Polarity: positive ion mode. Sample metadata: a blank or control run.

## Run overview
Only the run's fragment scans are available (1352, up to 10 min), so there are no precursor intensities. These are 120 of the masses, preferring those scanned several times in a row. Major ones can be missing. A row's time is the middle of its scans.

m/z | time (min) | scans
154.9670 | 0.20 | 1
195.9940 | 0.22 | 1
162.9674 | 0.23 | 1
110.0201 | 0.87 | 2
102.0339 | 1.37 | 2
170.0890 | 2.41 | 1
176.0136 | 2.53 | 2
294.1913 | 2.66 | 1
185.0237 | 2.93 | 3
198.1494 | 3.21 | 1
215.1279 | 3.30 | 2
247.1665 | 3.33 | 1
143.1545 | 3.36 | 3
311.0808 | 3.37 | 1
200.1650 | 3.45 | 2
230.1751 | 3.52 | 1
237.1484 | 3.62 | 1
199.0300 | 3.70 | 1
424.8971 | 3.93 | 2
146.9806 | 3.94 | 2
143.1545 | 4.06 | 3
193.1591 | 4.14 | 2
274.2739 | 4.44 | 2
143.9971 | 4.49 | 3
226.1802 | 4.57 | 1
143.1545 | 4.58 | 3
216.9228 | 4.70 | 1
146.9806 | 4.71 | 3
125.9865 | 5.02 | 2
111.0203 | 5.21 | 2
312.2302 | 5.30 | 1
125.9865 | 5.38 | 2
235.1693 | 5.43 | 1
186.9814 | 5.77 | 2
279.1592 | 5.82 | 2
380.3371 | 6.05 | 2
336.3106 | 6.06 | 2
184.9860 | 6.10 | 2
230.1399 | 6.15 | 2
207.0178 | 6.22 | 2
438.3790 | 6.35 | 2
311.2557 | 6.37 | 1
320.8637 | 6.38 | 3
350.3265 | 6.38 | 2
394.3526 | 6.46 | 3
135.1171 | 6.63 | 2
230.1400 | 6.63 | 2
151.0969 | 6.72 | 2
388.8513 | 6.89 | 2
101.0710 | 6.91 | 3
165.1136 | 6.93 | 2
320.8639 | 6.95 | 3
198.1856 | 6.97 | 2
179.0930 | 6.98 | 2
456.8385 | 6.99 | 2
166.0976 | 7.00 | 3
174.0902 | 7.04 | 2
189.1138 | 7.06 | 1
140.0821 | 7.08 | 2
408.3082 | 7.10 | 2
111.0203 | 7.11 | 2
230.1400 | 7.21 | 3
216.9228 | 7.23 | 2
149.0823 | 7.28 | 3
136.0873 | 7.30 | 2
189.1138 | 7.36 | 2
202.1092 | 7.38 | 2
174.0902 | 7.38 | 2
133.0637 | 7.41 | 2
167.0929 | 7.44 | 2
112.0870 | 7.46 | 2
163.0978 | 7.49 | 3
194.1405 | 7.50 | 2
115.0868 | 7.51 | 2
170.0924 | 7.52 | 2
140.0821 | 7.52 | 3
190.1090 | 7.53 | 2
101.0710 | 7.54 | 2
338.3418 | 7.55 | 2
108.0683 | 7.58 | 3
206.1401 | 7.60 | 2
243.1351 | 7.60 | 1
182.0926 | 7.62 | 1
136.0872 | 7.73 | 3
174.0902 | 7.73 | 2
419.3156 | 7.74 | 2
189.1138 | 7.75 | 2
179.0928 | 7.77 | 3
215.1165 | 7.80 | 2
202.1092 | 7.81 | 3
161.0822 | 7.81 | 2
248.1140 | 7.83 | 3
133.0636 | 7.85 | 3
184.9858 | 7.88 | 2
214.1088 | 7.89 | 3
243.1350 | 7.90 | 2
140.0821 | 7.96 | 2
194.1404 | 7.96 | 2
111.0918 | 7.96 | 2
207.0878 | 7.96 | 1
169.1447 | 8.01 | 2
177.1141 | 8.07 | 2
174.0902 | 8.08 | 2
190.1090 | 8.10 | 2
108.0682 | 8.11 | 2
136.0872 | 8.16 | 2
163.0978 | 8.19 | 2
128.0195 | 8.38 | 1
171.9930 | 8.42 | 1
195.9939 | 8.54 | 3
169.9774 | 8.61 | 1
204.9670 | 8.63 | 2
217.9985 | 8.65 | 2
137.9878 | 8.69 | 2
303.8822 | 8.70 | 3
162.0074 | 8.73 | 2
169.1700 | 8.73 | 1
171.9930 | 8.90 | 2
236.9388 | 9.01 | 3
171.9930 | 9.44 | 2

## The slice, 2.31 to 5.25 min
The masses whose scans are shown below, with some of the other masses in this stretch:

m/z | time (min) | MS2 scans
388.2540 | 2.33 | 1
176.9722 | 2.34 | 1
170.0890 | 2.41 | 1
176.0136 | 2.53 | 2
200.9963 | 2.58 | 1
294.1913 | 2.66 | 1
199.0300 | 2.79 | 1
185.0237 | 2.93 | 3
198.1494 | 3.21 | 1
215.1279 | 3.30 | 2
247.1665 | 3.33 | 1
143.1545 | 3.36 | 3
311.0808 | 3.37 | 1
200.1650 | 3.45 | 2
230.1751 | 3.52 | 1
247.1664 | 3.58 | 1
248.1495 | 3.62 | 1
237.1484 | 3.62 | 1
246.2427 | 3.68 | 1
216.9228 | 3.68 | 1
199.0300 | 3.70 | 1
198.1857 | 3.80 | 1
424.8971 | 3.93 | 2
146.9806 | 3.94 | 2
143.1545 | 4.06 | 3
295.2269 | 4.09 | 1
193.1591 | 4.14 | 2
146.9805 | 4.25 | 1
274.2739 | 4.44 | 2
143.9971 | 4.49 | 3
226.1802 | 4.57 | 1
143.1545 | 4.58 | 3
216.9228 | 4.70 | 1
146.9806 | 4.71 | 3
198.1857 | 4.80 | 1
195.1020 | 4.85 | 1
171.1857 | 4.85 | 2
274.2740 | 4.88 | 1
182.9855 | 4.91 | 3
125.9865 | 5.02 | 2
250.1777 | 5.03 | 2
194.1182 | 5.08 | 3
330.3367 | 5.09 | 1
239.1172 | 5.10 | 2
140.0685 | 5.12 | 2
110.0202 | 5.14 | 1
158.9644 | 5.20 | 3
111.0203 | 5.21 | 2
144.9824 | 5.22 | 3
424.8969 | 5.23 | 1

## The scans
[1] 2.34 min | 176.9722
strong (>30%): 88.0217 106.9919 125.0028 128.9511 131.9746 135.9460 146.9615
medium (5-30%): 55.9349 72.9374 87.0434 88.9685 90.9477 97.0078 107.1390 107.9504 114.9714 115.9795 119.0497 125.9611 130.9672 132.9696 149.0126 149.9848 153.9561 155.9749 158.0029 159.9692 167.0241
Likely inorganic or metal-containing ion. (p = 0.80)

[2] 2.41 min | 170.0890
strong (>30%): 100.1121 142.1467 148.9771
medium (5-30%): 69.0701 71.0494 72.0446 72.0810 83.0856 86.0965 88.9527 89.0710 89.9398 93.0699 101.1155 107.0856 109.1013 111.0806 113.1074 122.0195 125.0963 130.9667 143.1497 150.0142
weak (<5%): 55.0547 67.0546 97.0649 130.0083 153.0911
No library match. Formula: undetermined. Fragments with one fitting formula: 109.1013 C8H13+, 107.0856 C8H11+, 93.0699 C7H9+, 89.0710 C3H9N2O+, 72.0810 C4H10N+, 72.0446 C3H6NO+, 71.0494 C4H7O+.

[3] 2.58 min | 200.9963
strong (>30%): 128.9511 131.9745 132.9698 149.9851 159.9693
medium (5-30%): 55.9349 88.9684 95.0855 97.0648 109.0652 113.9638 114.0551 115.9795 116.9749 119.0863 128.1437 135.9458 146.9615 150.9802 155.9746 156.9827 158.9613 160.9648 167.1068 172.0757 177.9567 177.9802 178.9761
Likely inorganic or metal-containing ion. (p = 0.80)

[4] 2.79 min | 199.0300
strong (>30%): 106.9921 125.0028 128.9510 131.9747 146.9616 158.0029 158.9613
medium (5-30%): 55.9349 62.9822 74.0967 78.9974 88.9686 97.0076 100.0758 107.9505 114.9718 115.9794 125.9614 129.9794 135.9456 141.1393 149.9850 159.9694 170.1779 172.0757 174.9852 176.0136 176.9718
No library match. Formula: undetermined.

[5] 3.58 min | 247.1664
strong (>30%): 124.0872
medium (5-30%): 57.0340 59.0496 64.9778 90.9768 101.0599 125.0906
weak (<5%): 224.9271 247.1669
Tentative composition C12H19N6+. (p = 0.79).
Fragment ions: 124.0872 C6H10N3+ loss of C6H9N3; 247.1669 C12H19N6+ precursor

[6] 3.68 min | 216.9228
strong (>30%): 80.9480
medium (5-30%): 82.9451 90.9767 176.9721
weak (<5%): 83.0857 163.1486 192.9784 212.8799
Probably not a sample metabolite as such: salt cluster ion, C2O2ClF3Na3+. (p = 0.97)

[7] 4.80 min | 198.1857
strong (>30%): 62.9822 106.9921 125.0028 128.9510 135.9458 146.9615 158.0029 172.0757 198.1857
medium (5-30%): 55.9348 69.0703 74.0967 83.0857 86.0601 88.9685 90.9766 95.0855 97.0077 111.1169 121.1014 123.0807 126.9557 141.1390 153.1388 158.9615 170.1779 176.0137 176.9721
Tentative composition C12H24NO+. This scan alone may not settle the call. Some main peaks are unassigned, so the spectrum may be mixed.

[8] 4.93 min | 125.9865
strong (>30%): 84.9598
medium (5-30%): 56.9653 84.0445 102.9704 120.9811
Probably not a sample metabolite as such: calcium adduct ion, CaC3H4NO2+. (p = 0.65)

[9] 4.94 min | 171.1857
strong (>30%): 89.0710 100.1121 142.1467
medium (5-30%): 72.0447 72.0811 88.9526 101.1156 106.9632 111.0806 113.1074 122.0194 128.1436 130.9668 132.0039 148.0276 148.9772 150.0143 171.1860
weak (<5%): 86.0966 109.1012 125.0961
C10H23N2+; most likely C10H22N2 as [M+H]+. No structure assigned. (p = 0.84).
Fragment ions: 72.0811 C4H10N+ loss of C6H13N; 86.0966 C5H12N+ loss of C5H11N; 100.1121 C6H14N+ loss of C4H9N; 113.1074 C6H13N2+ loss of C4H10; 128.1436 C8H18N+ loss of C2H5N; 171.1860 C10H23N2+ precursor

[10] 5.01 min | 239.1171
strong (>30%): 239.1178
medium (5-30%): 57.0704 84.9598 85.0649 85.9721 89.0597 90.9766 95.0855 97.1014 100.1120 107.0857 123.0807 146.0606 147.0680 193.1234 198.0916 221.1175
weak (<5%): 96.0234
Tentative composition C15H15N2O+. (p = 0.69).
Fragment ions: 57.0704 C4H9+ loss of C11H6N2O; 85.0649 C5H9O+ loss of C10H6N2; 95.0855 C7H11+ loss of C8H4N2O; 107.0857 C8H11+ loss of C7H4N2O; 123.0807 C8H11O+ loss of C7H4N2; 146.0606 C9H8NO+ loss of C6H7N; 147.0680 C9H9NO+•; 198.0916 C13H12NO+ loss of C2H3N; 239.1178 C15H15N2O+ precursor

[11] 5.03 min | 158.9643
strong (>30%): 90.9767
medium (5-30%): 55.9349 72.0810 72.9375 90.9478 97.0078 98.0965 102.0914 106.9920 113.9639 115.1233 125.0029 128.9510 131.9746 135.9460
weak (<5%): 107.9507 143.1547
Likely salt cluster ion. This scan alone may not settle the call. (p = 0.78)

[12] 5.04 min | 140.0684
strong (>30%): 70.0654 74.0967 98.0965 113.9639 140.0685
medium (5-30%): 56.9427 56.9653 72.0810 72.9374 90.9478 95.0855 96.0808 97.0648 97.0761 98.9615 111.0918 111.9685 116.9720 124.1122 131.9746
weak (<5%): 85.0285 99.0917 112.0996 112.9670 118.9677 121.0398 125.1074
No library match. Formula: undetermined. Fragments with one fitting formula: 72.0810 C4H10N+, 70.0654 C4H8N+.

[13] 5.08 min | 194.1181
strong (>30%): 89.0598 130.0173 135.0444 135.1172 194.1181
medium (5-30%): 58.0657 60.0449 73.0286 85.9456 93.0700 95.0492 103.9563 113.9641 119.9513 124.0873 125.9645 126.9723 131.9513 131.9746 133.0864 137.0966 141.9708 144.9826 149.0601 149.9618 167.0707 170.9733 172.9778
Tentative composition C11H16NO2+. This scan alone may not settle the call. (p = 0.74).
Candidates, with the chance of each: (3-carboxyphenyl)methyl-trimethylazanium, C[N+](C)(C)Cc1cccc(C(=O)O)c1 as [M]+ (0.21); (4-carboxyphenyl)methyl-trimethylazanium, C[N+](C)(C)Cc1ccc(C(=O)O)cc1 as [M]+ (0.11); 1,3-Benzodioxolylbutanamine, CCC(N)Cc1ccc2c(c1)OCO2 as [M+H]+ (0.05); other (0.63)
Fragment ions: 58.0657 C3H8N+ loss of C8H8O2; 60.0449 C2H6NO+ loss of C9H10O; 73.0286 C3H5O2+ loss of C8H11N; 93.0700 C7H9+ loss of C4H7NO2; 95.0492 C6H7O+ loss of C5H9NO; 135.0444 C8H7O2+ loss of C3H9N; 135.1172 C10H15+ loss of CHNO2; 137.0966 C9H13O+ loss of C2H3NO; 149.0601 C9H9O2+ loss of C2H7N; 194.1181 C11H16NO2+ precursor

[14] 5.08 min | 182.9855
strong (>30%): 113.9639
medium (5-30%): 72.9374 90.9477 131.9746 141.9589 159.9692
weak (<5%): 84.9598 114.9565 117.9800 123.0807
Likely inorganic or metal-containing ion. (p = 0.80)

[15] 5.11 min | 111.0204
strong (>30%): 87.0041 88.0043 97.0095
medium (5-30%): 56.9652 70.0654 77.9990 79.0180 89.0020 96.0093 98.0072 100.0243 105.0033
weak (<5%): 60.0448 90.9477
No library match. Formula: undetermined.

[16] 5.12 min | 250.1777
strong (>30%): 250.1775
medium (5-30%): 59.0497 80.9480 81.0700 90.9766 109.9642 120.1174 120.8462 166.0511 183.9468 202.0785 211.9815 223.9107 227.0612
Composition C13H25NNaO2+; not identified further. This ion alone may not settle the call.

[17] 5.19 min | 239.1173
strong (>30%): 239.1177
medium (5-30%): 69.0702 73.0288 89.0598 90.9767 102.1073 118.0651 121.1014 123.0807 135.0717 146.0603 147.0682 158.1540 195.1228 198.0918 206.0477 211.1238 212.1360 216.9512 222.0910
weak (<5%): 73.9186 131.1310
Tentative composition C15H15N2O+. This scan alone may not settle the call.

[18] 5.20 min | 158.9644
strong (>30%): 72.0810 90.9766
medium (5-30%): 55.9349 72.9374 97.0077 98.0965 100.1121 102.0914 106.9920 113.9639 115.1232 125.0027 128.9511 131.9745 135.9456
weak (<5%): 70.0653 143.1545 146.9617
Likely salt cluster ion. This scan alone may not settle the call. (p = 0.78)

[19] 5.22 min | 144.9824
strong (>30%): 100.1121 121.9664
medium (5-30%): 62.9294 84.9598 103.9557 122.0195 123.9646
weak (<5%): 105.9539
Likely inorganic or metal-containing ion. (p = 0.80)

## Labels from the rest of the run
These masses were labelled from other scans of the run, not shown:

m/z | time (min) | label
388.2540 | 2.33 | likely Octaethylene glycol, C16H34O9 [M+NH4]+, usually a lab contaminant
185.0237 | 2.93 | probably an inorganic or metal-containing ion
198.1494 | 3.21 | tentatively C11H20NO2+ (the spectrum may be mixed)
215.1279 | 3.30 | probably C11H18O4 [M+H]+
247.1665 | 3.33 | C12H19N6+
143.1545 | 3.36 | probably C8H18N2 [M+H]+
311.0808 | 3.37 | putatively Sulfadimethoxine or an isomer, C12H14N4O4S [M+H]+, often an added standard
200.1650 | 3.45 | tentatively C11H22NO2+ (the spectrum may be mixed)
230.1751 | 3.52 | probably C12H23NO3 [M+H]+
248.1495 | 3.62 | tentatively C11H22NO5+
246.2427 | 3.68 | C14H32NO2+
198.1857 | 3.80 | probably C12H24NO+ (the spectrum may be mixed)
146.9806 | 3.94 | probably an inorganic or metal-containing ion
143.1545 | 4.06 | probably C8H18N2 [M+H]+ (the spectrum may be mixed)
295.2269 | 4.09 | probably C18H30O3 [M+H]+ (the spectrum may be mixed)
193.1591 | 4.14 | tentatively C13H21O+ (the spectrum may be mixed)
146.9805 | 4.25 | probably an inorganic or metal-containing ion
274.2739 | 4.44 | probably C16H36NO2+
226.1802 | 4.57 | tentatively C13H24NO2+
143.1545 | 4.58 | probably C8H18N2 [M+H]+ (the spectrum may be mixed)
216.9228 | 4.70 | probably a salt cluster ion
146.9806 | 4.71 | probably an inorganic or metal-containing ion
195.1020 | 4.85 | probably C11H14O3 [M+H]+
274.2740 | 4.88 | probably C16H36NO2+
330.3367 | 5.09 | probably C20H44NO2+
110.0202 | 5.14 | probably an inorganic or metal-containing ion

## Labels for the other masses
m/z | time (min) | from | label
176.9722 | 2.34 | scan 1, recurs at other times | probably an inorganic or metal-containing ion (perhaps background, or a peak's tail)
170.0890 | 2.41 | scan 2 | no label
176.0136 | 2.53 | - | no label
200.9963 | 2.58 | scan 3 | probably an inorganic or metal-containing ion
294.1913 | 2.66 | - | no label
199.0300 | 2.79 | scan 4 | no label
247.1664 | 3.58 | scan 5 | tentatively C12H19N6+
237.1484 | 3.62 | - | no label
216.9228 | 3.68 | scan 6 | probably a salt cluster ion
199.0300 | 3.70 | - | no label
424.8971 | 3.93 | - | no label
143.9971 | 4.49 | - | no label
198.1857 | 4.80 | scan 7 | tentatively C12H24NO+ (the spectrum may be mixed)
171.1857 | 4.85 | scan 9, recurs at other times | probably C10H22N2 [M+H]+ (perhaps background, or a peak's tail)
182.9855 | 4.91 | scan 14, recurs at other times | probably an inorganic or metal-containing ion (perhaps background, or a peak's tail)
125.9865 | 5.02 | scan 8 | probably a calcium adduct ion
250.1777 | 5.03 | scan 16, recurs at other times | probably C13H25NNaO2+ (perhaps background, or a peak's tail)
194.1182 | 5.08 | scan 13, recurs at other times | tentatively C11H16NO2+ (perhaps background, or a peak's tail)
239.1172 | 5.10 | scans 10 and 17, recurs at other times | tentatively C15H15N2O+ (perhaps background, or a peak's tail)
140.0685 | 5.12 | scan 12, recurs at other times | no label (perhaps background, or a peak's tail)
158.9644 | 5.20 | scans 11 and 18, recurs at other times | probably a salt cluster ion (perhaps background, or a peak's tail)
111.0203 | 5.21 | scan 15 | no label
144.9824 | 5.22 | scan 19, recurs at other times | probably an inorganic or metal-containing ion (perhaps background, or a peak's tail)
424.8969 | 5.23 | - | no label